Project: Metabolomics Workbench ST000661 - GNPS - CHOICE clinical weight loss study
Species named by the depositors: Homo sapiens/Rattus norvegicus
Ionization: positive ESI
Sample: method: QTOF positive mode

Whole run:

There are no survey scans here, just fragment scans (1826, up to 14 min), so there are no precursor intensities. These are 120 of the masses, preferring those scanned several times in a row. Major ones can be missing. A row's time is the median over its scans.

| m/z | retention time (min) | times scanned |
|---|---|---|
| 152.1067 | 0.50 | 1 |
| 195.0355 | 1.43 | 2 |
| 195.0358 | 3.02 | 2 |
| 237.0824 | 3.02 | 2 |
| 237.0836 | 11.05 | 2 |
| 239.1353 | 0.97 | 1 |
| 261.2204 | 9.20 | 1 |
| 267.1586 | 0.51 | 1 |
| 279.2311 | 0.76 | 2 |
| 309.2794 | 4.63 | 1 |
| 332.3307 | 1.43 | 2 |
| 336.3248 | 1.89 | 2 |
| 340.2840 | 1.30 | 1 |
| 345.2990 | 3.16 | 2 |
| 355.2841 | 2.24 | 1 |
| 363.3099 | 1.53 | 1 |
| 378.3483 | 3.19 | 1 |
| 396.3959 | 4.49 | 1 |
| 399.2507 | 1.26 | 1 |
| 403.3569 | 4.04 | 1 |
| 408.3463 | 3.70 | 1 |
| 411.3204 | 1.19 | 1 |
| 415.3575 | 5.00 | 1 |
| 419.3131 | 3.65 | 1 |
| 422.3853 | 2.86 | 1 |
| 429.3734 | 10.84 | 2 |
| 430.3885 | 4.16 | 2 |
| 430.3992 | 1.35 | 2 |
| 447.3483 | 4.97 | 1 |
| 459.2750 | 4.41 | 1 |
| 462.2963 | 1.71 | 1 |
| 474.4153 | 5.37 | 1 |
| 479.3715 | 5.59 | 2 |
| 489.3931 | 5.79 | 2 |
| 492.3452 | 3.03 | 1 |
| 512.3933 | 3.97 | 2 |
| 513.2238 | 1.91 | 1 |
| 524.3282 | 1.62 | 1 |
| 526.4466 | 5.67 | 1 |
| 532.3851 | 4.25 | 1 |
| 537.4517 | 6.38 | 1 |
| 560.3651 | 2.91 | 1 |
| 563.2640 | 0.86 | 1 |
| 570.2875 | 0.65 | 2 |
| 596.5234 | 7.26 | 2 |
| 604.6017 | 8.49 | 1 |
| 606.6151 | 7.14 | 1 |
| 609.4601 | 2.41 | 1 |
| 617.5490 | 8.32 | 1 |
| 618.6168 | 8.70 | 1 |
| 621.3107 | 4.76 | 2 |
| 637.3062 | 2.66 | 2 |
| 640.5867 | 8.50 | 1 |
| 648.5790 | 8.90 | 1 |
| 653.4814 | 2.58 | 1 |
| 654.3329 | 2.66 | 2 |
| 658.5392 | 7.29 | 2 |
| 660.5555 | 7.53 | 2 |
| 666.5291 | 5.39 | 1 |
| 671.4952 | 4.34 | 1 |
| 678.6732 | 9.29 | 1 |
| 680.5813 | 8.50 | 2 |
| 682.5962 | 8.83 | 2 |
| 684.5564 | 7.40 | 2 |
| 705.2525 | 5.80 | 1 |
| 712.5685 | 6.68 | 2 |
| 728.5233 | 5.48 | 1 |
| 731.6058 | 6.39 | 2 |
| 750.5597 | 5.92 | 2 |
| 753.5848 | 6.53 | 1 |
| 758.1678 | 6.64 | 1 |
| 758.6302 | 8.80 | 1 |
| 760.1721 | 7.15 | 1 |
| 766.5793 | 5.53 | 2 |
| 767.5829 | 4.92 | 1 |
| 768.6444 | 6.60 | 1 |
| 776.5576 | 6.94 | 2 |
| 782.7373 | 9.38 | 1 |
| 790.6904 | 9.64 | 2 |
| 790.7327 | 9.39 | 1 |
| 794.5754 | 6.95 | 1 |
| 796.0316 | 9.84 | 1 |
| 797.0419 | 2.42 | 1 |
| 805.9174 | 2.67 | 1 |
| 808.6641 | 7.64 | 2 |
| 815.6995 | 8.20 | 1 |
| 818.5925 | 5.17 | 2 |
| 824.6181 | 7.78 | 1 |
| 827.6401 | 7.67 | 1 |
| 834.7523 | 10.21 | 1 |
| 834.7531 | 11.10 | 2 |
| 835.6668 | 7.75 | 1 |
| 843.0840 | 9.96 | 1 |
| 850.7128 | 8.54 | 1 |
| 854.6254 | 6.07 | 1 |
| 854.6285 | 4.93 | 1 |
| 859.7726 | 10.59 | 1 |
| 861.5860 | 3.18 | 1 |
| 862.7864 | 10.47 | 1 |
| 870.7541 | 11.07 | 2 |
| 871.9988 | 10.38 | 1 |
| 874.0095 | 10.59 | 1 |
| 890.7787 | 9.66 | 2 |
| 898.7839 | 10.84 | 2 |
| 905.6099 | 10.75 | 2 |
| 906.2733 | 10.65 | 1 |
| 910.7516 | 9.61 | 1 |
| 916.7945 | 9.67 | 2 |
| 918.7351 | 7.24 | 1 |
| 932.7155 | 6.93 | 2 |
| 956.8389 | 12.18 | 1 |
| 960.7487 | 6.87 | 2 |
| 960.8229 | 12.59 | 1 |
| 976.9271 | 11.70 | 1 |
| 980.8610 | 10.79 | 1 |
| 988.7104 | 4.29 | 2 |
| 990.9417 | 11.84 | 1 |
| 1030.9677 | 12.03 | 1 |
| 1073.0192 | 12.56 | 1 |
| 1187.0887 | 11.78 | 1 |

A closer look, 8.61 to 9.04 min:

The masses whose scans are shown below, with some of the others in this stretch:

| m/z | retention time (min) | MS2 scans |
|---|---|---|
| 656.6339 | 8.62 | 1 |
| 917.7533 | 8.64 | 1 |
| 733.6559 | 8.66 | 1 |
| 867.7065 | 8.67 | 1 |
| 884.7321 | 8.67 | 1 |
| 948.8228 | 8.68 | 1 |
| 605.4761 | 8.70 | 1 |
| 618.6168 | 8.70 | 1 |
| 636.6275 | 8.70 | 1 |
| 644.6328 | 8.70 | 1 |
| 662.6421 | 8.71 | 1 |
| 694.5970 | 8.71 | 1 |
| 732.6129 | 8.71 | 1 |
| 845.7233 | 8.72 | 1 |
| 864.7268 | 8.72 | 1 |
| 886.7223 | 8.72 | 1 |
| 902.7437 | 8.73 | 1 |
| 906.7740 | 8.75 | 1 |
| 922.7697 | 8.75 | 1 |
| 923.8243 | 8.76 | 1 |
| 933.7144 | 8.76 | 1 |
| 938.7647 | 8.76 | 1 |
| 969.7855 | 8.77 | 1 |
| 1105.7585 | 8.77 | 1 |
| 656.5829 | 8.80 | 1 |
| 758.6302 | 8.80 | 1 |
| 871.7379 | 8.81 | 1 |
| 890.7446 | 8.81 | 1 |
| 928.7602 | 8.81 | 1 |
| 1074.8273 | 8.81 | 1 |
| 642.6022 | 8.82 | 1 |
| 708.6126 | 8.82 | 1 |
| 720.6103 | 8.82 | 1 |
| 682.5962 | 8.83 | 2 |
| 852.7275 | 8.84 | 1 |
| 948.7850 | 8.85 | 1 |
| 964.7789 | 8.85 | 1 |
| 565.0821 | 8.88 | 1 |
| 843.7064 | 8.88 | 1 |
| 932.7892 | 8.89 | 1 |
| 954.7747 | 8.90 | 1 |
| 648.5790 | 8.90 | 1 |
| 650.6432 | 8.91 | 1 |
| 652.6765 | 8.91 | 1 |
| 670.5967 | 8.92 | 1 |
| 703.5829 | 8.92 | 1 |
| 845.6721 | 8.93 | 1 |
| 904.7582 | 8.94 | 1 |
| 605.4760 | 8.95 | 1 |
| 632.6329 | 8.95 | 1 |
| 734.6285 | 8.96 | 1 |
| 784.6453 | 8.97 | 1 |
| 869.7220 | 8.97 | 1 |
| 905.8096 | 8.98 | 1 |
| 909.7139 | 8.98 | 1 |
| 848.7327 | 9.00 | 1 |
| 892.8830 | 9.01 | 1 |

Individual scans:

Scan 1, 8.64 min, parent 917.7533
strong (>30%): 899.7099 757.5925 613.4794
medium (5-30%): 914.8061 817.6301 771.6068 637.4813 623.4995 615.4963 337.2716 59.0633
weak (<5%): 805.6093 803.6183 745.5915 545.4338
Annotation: Best ion formula, uncertain: C55H101N2O8+. This ion alone may not settle the call.

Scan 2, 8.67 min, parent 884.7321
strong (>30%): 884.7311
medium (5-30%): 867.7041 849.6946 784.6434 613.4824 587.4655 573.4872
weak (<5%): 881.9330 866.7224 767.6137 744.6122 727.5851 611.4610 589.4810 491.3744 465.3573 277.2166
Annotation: Ion formula C55H98NO7+; adduct and structure open. Likely class: Glycerolipids.
Assigned peaks:
  m/z 884.7311 precursor
  m/z 867.7041 C55H95O7+ (loss of NH3)
  m/z 866.7224 C55H96NO6+ (loss of H2O)
  m/z 849.6946 C55H93O6+ (loss of H2O + NH3)
  m/z 784.6434 C49H86NO6+ (loss of C6H12O)
  m/z 744.6122 C46H82NO6+ (loss of C9H16O)
  m/z 727.5851 C46H79O6+ (loss of C9H19NO)
  m/z 613.4824 C39H65O5+
  m/z 589.4810 C37H65O5+
  m/z 587.4655 C37H63O5+
  m/z 573.4872 C37H65O4+
  m/z 491.3744 C30H51O5+
  m/z 465.3573 C28H49O5+
  m/z 277.2166 C18H29O2+

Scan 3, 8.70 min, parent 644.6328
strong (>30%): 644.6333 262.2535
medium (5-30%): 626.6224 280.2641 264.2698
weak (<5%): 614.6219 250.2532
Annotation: Ion formula C43H82NO2+; adduct and structure open.
Assigned peaks:
  m/z 644.6333 precursor
  m/z 626.6224 C43H80NO+ (loss of H2O)
  m/z 614.6219 C42H80NO+ (loss of CH2O)
  m/z 280.2641 C18H34NO+
  m/z 264.2698 C18H34N+
  m/z 262.2535 C18H32N+
  m/z 250.2532 C17H32N+

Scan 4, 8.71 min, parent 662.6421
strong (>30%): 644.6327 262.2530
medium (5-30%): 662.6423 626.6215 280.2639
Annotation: Likely formula C43H83NO3 ([M+H]+, ion C43H84NO3+).
Assigned peaks:
  m/z 662.6423 precursor
  m/z 644.6327 C43H82NO2+ (loss of H2O)
  m/z 626.6215 C43H80NO+ (loss of 2 H2O)
  m/z 280.2639 C18H34NO+
  m/z 262.2530 C18H32N+

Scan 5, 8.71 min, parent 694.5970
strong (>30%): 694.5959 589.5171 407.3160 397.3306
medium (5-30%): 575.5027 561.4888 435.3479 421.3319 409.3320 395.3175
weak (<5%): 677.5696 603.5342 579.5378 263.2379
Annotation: Level 3: TG 39:2 | C42H76O6 | [M+NH4]+. Only the total of carbons and double bonds is known.
Assigned peaks:
  m/z 694.5959 precursor
  m/z 677.5696 C42H77O6+ (loss of NH3)
  m/z 603.5342 C39H71O4+ (loss of C3H9NO2)
  m/z 589.5171 C38H69O4+ (loss of C4H11NO2)
  m/z 575.5027 C37H67O4+ (loss of C5H13NO2)
  m/z 561.4888 C36H65O4+ (loss of C6H15NO2)
  m/z 435.3479 C27H47O4+
  m/z 421.3319 C26H45O4+
  m/z 409.3320 C25H45O4+
  m/z 407.3160 C25H43O4+
  m/z 397.3306 C24H45O4+
  m/z 395.3175 C24H43O4+
  m/z 263.2379 C18H31O+

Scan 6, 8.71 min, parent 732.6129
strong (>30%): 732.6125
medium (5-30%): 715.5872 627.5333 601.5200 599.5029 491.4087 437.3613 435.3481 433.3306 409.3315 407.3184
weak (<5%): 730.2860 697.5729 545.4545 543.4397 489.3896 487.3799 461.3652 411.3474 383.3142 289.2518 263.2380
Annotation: Lipid: TG 42:4 (C45H78O6, [M+NH4]+). Only the total of carbons and double bonds is known.
Assigned peaks:
  m/z 732.6125 precursor
  m/z 715.5872 C45H79O6+ (loss of NH3)
  m/z 697.5729 C45H77O5+ (loss of H2O + NH3)
  m/z 627.5333 C41H71O4+ (loss of C4H11NO2)
  m/z 601.5200 C39H69O4+ (loss of C6H13NO2)
  m/z 599.5029 C39H67O4+ (loss of C6H15NO2)
  m/z 545.4545 C35H61O4+ (loss of C10H21NO2)
  m/z 543.4397 C35H59O4+ (loss of C10H23NO2)
  m/z 491.4087 C31H55O4+
  m/z 487.3799 C31H51O4+
  m/z 461.3652 C29H49O4+
  m/z 437.3613 C27H49O4+
  m/z 435.3481 C27H47O4+
  m/z 433.3306 C27H45O4+
  m/z 411.3474 C25H47O4+
  m/z 409.3315 C25H45O4+
  m/z 407.3184 C25H43O4+
  m/z 383.3142 C23H43O4+
  m/z 289.2518 C20H33O+
  m/z 263.2380 C18H31O+

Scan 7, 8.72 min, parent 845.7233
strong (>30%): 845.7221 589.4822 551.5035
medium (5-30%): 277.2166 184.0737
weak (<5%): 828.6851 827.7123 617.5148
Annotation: Best ion formula, uncertain: C53H97O7+.
Assigned peaks:
  m/z 845.7221 precursor
  m/z 827.7123 C53H95O6+ (loss of H2O)
  m/z 617.5148 C39H69O5+
  m/z 589.4822 C37H65O5+
  m/z 551.5035 C35H67O4+
  m/z 277.2166 C18H29O2+

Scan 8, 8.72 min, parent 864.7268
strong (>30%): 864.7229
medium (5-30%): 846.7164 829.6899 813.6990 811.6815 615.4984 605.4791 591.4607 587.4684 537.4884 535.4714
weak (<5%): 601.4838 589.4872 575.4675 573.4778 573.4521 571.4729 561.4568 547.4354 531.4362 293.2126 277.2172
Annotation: Neutral losses: H2O to 846.7164, H2O + NH3 to 829.6899.

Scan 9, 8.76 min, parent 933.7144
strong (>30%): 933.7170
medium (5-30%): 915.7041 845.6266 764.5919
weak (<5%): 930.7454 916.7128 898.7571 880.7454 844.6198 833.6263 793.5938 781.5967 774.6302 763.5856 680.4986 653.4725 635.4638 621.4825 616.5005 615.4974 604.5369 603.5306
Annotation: Best ion formula, uncertain: C57H98NaO8+.
Assigned peaks:
  m/z 933.7170 precursor
  m/z 916.7128 C57H97NaO7+•
  m/z 915.7041 C57H96NaO7+ (loss of H2O)
  m/z 845.6266 C52H86NaO7+ (loss of C5H12O)
  m/z 833.6263 C51H86NaO7+ (loss of C6H12O)
  m/z 653.4725 C39H66NaO6+
  m/z 621.4825 C39H66NaO4+
  m/z 603.5306 C37H72NaO4+

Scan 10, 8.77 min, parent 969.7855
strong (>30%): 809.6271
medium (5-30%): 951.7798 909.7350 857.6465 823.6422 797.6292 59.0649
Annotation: Ion formula C59H105N2O8+; adduct and structure open. This ion alone may not settle the call.
Assigned peaks:
  m/z 951.7798 C59H103N2O7+ (loss of H2O)
  m/z 909.7350 C56H97N2O7+ (loss of C3H8O)
  m/z 823.6422 C52H87O7+ (loss of C7H18N2O)
  m/z 809.6271 C51H85O7+ (loss of C8H20N2O)
  m/z 797.6292 C50H85O7+ (loss of C9H20N2O)

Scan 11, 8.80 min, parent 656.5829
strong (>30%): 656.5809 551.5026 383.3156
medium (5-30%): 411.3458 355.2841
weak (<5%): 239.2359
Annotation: Likely formula C39H74O6 ([M+NH4]+, ion C39H78NO6+). Likely class: Glycerolipids.
Assigned peaks:
  m/z 656.5809 precursor
  m/z 551.5026 C35H67O4+ (loss of C4H11NO2)
  m/z 411.3458 C25H47O4+
  m/z 383.3156 C23H43O4+
  m/z 355.2841 C21H39O4+
  m/z 239.2359 C16H31O+

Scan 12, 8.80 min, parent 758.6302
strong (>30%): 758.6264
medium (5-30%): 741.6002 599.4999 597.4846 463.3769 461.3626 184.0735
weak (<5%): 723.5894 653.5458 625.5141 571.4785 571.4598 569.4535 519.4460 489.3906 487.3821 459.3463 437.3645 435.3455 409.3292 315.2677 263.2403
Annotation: Formula only (level 4): C45H85NO6, [M+Na]+.
Assigned peaks:
  m/z 758.6264 precursor
  m/z 741.6002 C45H82NaO6+ (loss of NH3)
  m/z 653.5458 C41H74NaO4+ (loss of C4H11NO2)
  m/z 625.5141 C39H70NaO4+ (loss of C6H15NO2)
  m/z 599.4999 C37H68NaO4+ (loss of C8H17NO2)
  m/z 597.4846 C37H66NaO4+ (loss of C8H19NO2)
  m/z 571.4598 C34H62NNaO4+•
  m/z 569.4535 C35H62NaO4+ (loss of C10H23NO2)
  m/z 489.3906 C29H54NaO4+
  m/z 459.3463 C27H48NaO4+
  m/z 437.3645 C27H49O4+

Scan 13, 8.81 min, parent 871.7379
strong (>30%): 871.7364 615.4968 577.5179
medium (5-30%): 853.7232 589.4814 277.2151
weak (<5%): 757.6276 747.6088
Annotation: Best ion formula, uncertain: C55H99O7+.
Assigned peaks:
  m/z 871.7364 precursor
  m/z 853.7232 C55H97O6+ (loss of H2O)
  m/z 615.4968 C39H67O5+
  m/z 589.4814 C37H65O5+
  m/z 577.5179 C37H69O4+
  m/z 277.2151 C18H29O2+

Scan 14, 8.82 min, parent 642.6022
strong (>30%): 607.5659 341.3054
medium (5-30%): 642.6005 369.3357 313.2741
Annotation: [M+NH4]+ of DG 18:0_18:0, C39H76O5 (rule-based lipid annotation).
Assigned peaks:
  m/z 642.6005 precursor
  m/z 607.5659 C39H75O4+ (loss of H2O + NH3)
  m/z 369.3357 C23H45O3+
  m/z 341.3054 C21H41O3+
  m/z 313.2741 C19H37O3+

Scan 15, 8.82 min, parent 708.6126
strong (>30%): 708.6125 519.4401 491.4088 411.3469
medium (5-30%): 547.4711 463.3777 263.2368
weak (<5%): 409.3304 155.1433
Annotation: Level 3: TG 40:2 | C43H78O6 | [M+NH4]+.
Assigned peaks:
  m/z 708.6125 precursor
  m/z 547.4711 C35H63O4+ (loss of C8H19NO2)
  m/z 519.4401 C33H59O4+ (loss of C10H23NO2)
  m/z 491.4088 C31H55O4+
  m/z 463.3777 C29H51O4+
  m/z 411.3469 C25H47O4+
  m/z 409.3304 C25H45O4+
  m/z 263.2368 C18H31O+
  m/z 155.1433 C10H19O+

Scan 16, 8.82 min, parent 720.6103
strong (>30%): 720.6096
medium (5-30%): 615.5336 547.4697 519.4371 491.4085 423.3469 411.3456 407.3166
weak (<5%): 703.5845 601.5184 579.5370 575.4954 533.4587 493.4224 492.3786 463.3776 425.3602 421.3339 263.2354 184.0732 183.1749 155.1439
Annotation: Lipid: TG 41:3 (C44H78O6, [M+NH4]+).
Assigned peaks:
  m/z 720.6096 precursor
  m/z 703.5845 C44H79O6+ (loss of NH3)
  m/z 615.5336 C40H71O4+ (loss of C4H11NO2)
  m/z 601.5184 C39H69O4+ (loss of C5H13NO2)
  m/z 579.5370 C37H71O4+ (loss of C7H11NO2)
  m/z 547.4697 C35H63O4+ (loss of C9H19NO2)
  m/z 533.4587 C34H61O4+ (loss of C10H21NO2)
  m/z 493.4224 C31H57O4+
  m/z 491.4085 C31H55O4+
  m/z 463.3776 C29H51O4+
  m/z 425.3602 C26H49O4+
  m/z 423.3469 C26H47O4+
  m/z 421.3339 C26H45O4+
  m/z 411.3456 C25H47O4+
  m/z 407.3166 C25H43O4+
  m/z 263.2354 C18H31O+
  m/z 183.1749 C12H23O+
  m/z 155.1439 C10H19O+

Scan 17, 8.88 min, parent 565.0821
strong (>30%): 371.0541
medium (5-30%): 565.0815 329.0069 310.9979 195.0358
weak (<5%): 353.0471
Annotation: Formula candidates: C16H27N2O16P2+ 0.12; C27H22N2O8PS+ 0.09.

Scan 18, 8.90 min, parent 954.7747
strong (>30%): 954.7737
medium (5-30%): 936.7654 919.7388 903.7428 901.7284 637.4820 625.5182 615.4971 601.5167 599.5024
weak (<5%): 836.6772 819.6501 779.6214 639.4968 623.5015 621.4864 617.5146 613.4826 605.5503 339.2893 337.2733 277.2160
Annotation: Ion formula C57H105NNaO8+; adduct and structure open. This ion alone may not settle the call.
Assigned peaks:
  m/z 954.7737 precursor
  m/z 936.7654 C57H103NNaO7+ (loss of H2O)
  m/z 836.6772 C51H91NNaO6+ (loss of C6H14O2)
  m/z 779.6214 C48H84NaO6+ (loss of C9H21NO2)
  m/z 639.4968 C39H68NaO5+
  m/z 637.4820 C39H66NaO5+
  m/z 623.5015 C39H68NaO4+
  m/z 621.4864 C39H66NaO4+
  m/z 277.2160 C18H29O2+

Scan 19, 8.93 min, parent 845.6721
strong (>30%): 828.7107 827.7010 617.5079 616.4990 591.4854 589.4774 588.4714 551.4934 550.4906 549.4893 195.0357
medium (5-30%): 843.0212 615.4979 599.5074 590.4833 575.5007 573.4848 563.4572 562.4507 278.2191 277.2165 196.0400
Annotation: Best ion formula, uncertain: C47H94N2O8P+.

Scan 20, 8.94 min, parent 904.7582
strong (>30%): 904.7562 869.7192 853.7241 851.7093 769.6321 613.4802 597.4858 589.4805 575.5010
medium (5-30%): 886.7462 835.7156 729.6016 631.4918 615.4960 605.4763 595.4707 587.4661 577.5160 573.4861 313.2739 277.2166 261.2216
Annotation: Ion formula C55H102NO8+; adduct and structure open. Likely class: Glycerolipids.
Assigned peaks:
  m/z 904.7562 precursor
  m/z 886.7462 C55H100NO7+ (loss of H2O)
  m/z 869.7192 C55H97O7+ (loss of H2O + NH3)
  m/z 851.7093 C55H95O6+ (loss of 2 H2O + NH3)
  m/z 729.6016 C46H81O6+ (loss of C9H21NO2)
  m/z 631.4918 C39H67O6+
  m/z 615.4960 C39H67O5+
  m/z 605.4763 C37H65O6+
  m/z 589.4805 C37H65O5+
  m/z 587.4661 C37H63O5+
  m/z 577.5160 C37H69O4+
  m/z 575.5010 C37H67O4+
  m/z 573.4861 C37H65O4+
  m/z 313.2739 C19H37O3+
  m/z 277.2166 C18H29O2+
  m/z 261.2216 C18H29O+

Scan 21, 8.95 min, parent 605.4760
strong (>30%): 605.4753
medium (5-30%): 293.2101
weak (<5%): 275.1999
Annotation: Best ion formula, uncertain: C37H65O6+.
Assigned peaks:
  m/z 605.4753 precursor
  m/z 293.2101 C18H29O3+
  m/z 275.1999 C18H27O2+

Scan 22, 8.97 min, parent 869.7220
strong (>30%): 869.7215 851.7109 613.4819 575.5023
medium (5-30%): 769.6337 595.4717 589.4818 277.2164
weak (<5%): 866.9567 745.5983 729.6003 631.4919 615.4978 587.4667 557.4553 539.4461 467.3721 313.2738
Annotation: Likely formula C55H96O7 ([M+H]+, ion C55H97O7+). Likely class: Glycerolipids.
Assigned peaks:
  m/z 869.7215 precursor
  m/z 851.7109 C55H95O6+ (loss of H2O)
  m/z 769.6337 C49H85O6+ (loss of C6H12O)
  m/z 745.5983 C46H81O7+ (loss of C9H16)
  m/z 729.6003 C46H81O6+ (loss of C9H16O)
  m/z 631.4919 C39H67O6+
  m/z 615.4978 C39H67O5+
  m/z 613.4819 C39H65O5+
  m/z 595.4717 C39H63O4+
  m/z 589.4818 C37H65O5+
  m/z 587.4667 C37H63O5+
  m/z 575.5023 C37H67O4+
  m/z 557.4553 C36H61O4+
  m/z 539.4461 C36H59O3+
  m/z 467.3721 C28H51O5+
  m/z 313.2738 C19H37O3+
  m/z 277.2164 C18H29O2+

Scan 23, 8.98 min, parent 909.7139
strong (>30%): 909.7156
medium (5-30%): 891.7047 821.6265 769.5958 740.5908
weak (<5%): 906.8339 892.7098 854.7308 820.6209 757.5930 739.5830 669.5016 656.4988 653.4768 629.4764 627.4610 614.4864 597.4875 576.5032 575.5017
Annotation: Best ion formula, uncertain: C55H98NaO8+.
Assigned peaks:
  m/z 909.7156 precursor
  m/z 891.7047 C55H96NaO7+ (loss of H2O)
  m/z 821.6265 C50H86NaO7+ (loss of C5H12O)
  m/z 757.5930 C45H82NaO7+ (loss of C10H16O)
  m/z 653.4768 C39H66NaO6+

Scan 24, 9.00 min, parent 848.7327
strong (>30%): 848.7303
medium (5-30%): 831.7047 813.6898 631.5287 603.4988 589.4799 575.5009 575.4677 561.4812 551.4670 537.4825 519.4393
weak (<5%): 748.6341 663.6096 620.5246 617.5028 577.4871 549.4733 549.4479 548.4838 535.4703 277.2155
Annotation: Likely formula C52H94O7 ([M+NH4]+, ion C52H98NO7+). Likely class: Glycerolipids.
Assigned peaks:
  m/z 848.7303 precursor
  m/z 831.7047 C52H95O7+ (loss of NH3)
  m/z 748.6341 C50H84O4+•
  m/z 631.5287 C40H71O5+
  m/z 620.5246 C38H70NO5+
  m/z 617.5028 C38H67NO5+•
  m/z 603.4988 C38H67O5+
  m/z 589.4799 C37H65O5+
  m/z 575.5009 C37H67O4+
  m/z 575.4677 C36H63O5+
  m/z 551.4670 C34H63O5+
  m/z 549.4733 C31H65O7+
  m/z 535.4703 C34H63O4+
  m/z 519.4393 C33H59O4+
  m/z 277.2155 C18H29O2+

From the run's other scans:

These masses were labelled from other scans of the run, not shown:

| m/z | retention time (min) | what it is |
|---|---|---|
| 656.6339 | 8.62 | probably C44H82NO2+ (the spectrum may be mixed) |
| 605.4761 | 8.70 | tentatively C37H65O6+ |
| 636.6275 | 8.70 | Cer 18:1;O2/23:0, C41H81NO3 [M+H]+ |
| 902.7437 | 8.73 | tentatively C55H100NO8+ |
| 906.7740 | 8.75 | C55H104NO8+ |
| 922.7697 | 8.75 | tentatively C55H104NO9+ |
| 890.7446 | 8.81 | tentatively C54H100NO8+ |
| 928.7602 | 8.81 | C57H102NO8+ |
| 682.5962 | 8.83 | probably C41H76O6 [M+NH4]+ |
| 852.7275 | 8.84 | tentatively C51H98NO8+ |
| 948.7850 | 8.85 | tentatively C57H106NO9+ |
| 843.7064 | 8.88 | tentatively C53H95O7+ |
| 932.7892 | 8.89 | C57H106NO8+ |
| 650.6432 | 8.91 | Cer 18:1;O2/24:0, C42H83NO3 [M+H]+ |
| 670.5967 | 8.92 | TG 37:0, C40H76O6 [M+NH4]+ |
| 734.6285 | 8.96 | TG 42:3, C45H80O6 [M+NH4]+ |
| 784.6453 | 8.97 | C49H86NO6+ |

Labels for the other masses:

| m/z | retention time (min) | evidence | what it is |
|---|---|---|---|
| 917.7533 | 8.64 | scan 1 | tentatively C55H101N2O8+ |
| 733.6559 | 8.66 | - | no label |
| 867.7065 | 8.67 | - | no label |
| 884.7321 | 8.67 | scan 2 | C55H98NO7+ |
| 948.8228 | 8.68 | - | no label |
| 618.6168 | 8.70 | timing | probably [M+H-H2O]+ of the molecule that gives 636.6275 (Cer 18:1;O2/23:0) |
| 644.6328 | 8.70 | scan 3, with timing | probably [M+H-H2O]+ of the molecule that gives 662.6421 (C43H83NO3) |
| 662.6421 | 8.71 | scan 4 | probably C43H83NO3 [M+H]+ |
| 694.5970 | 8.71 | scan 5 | TG 39:2, C42H76O6 [M+NH4]+ |
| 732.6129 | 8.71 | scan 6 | TG 42:4, C45H78O6 [M+NH4]+ |
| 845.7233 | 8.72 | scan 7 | tentatively C53H97O7+ |
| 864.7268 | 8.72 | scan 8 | no label |
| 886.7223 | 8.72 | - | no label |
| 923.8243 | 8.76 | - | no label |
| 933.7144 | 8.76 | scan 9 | tentatively C57H98NaO8+ |
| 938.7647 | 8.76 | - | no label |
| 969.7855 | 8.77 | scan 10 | probably C59H105N2O8+ |
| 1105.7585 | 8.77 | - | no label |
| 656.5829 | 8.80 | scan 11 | probably C39H74O6 [M+NH4]+ |
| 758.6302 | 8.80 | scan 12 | probably C45H85NO6 [M+Na]+ |
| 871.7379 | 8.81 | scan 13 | tentatively C55H99O7+ |
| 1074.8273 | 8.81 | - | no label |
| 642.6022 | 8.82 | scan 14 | DG 18:0_18:0, C39H76O5 [M+NH4]+ |
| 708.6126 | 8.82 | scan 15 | TG 40:2, C43H78O6 [M+NH4]+ |
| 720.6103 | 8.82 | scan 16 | TG 41:3, C44H78O6 [M+NH4]+ |
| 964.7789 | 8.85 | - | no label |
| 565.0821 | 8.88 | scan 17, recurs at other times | no label (perhaps background, or a peak's tail) |
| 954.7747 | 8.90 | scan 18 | probably C57H105NNaO8+ |
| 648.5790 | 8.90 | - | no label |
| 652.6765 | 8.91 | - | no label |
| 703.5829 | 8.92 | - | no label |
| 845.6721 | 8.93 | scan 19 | tentatively C47H94N2O8P+ |
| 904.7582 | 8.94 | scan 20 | C55H102NO8+ |
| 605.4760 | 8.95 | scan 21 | tentatively C37H65O6+ |
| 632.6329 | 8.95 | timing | probably [M+H-H2O]+ of the molecule that gives 650.6432 (Cer 18:1;O2/24:0) |
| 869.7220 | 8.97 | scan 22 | probably C55H96O7 [M+H]+ |
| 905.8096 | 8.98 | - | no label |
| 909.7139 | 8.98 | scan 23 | tentatively C55H98NaO8+ |
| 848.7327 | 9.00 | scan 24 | probably C52H94O7 [M+NH4]+ |
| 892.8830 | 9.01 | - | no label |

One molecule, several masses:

- At 8.70 min, 2 masses probably come from one molecule, Cer 18:1;O2/23:0 (C41H81NO3): 636.6275 [M+H]+ and 618.6168 [M+H-H2O]+.
- At 8.71 min, 2 masses probably come from one molecule, C43H83NO3: 662.6421 [M+H]+ and 644.6328 [M+H-H2O]+.
- At 8.91 min, 2 masses probably come from one molecule, Cer 18:1;O2/24:0 (C42H83NO3): 650.6432 [M+H]+ and 632.6329 [M+H-H2O]+.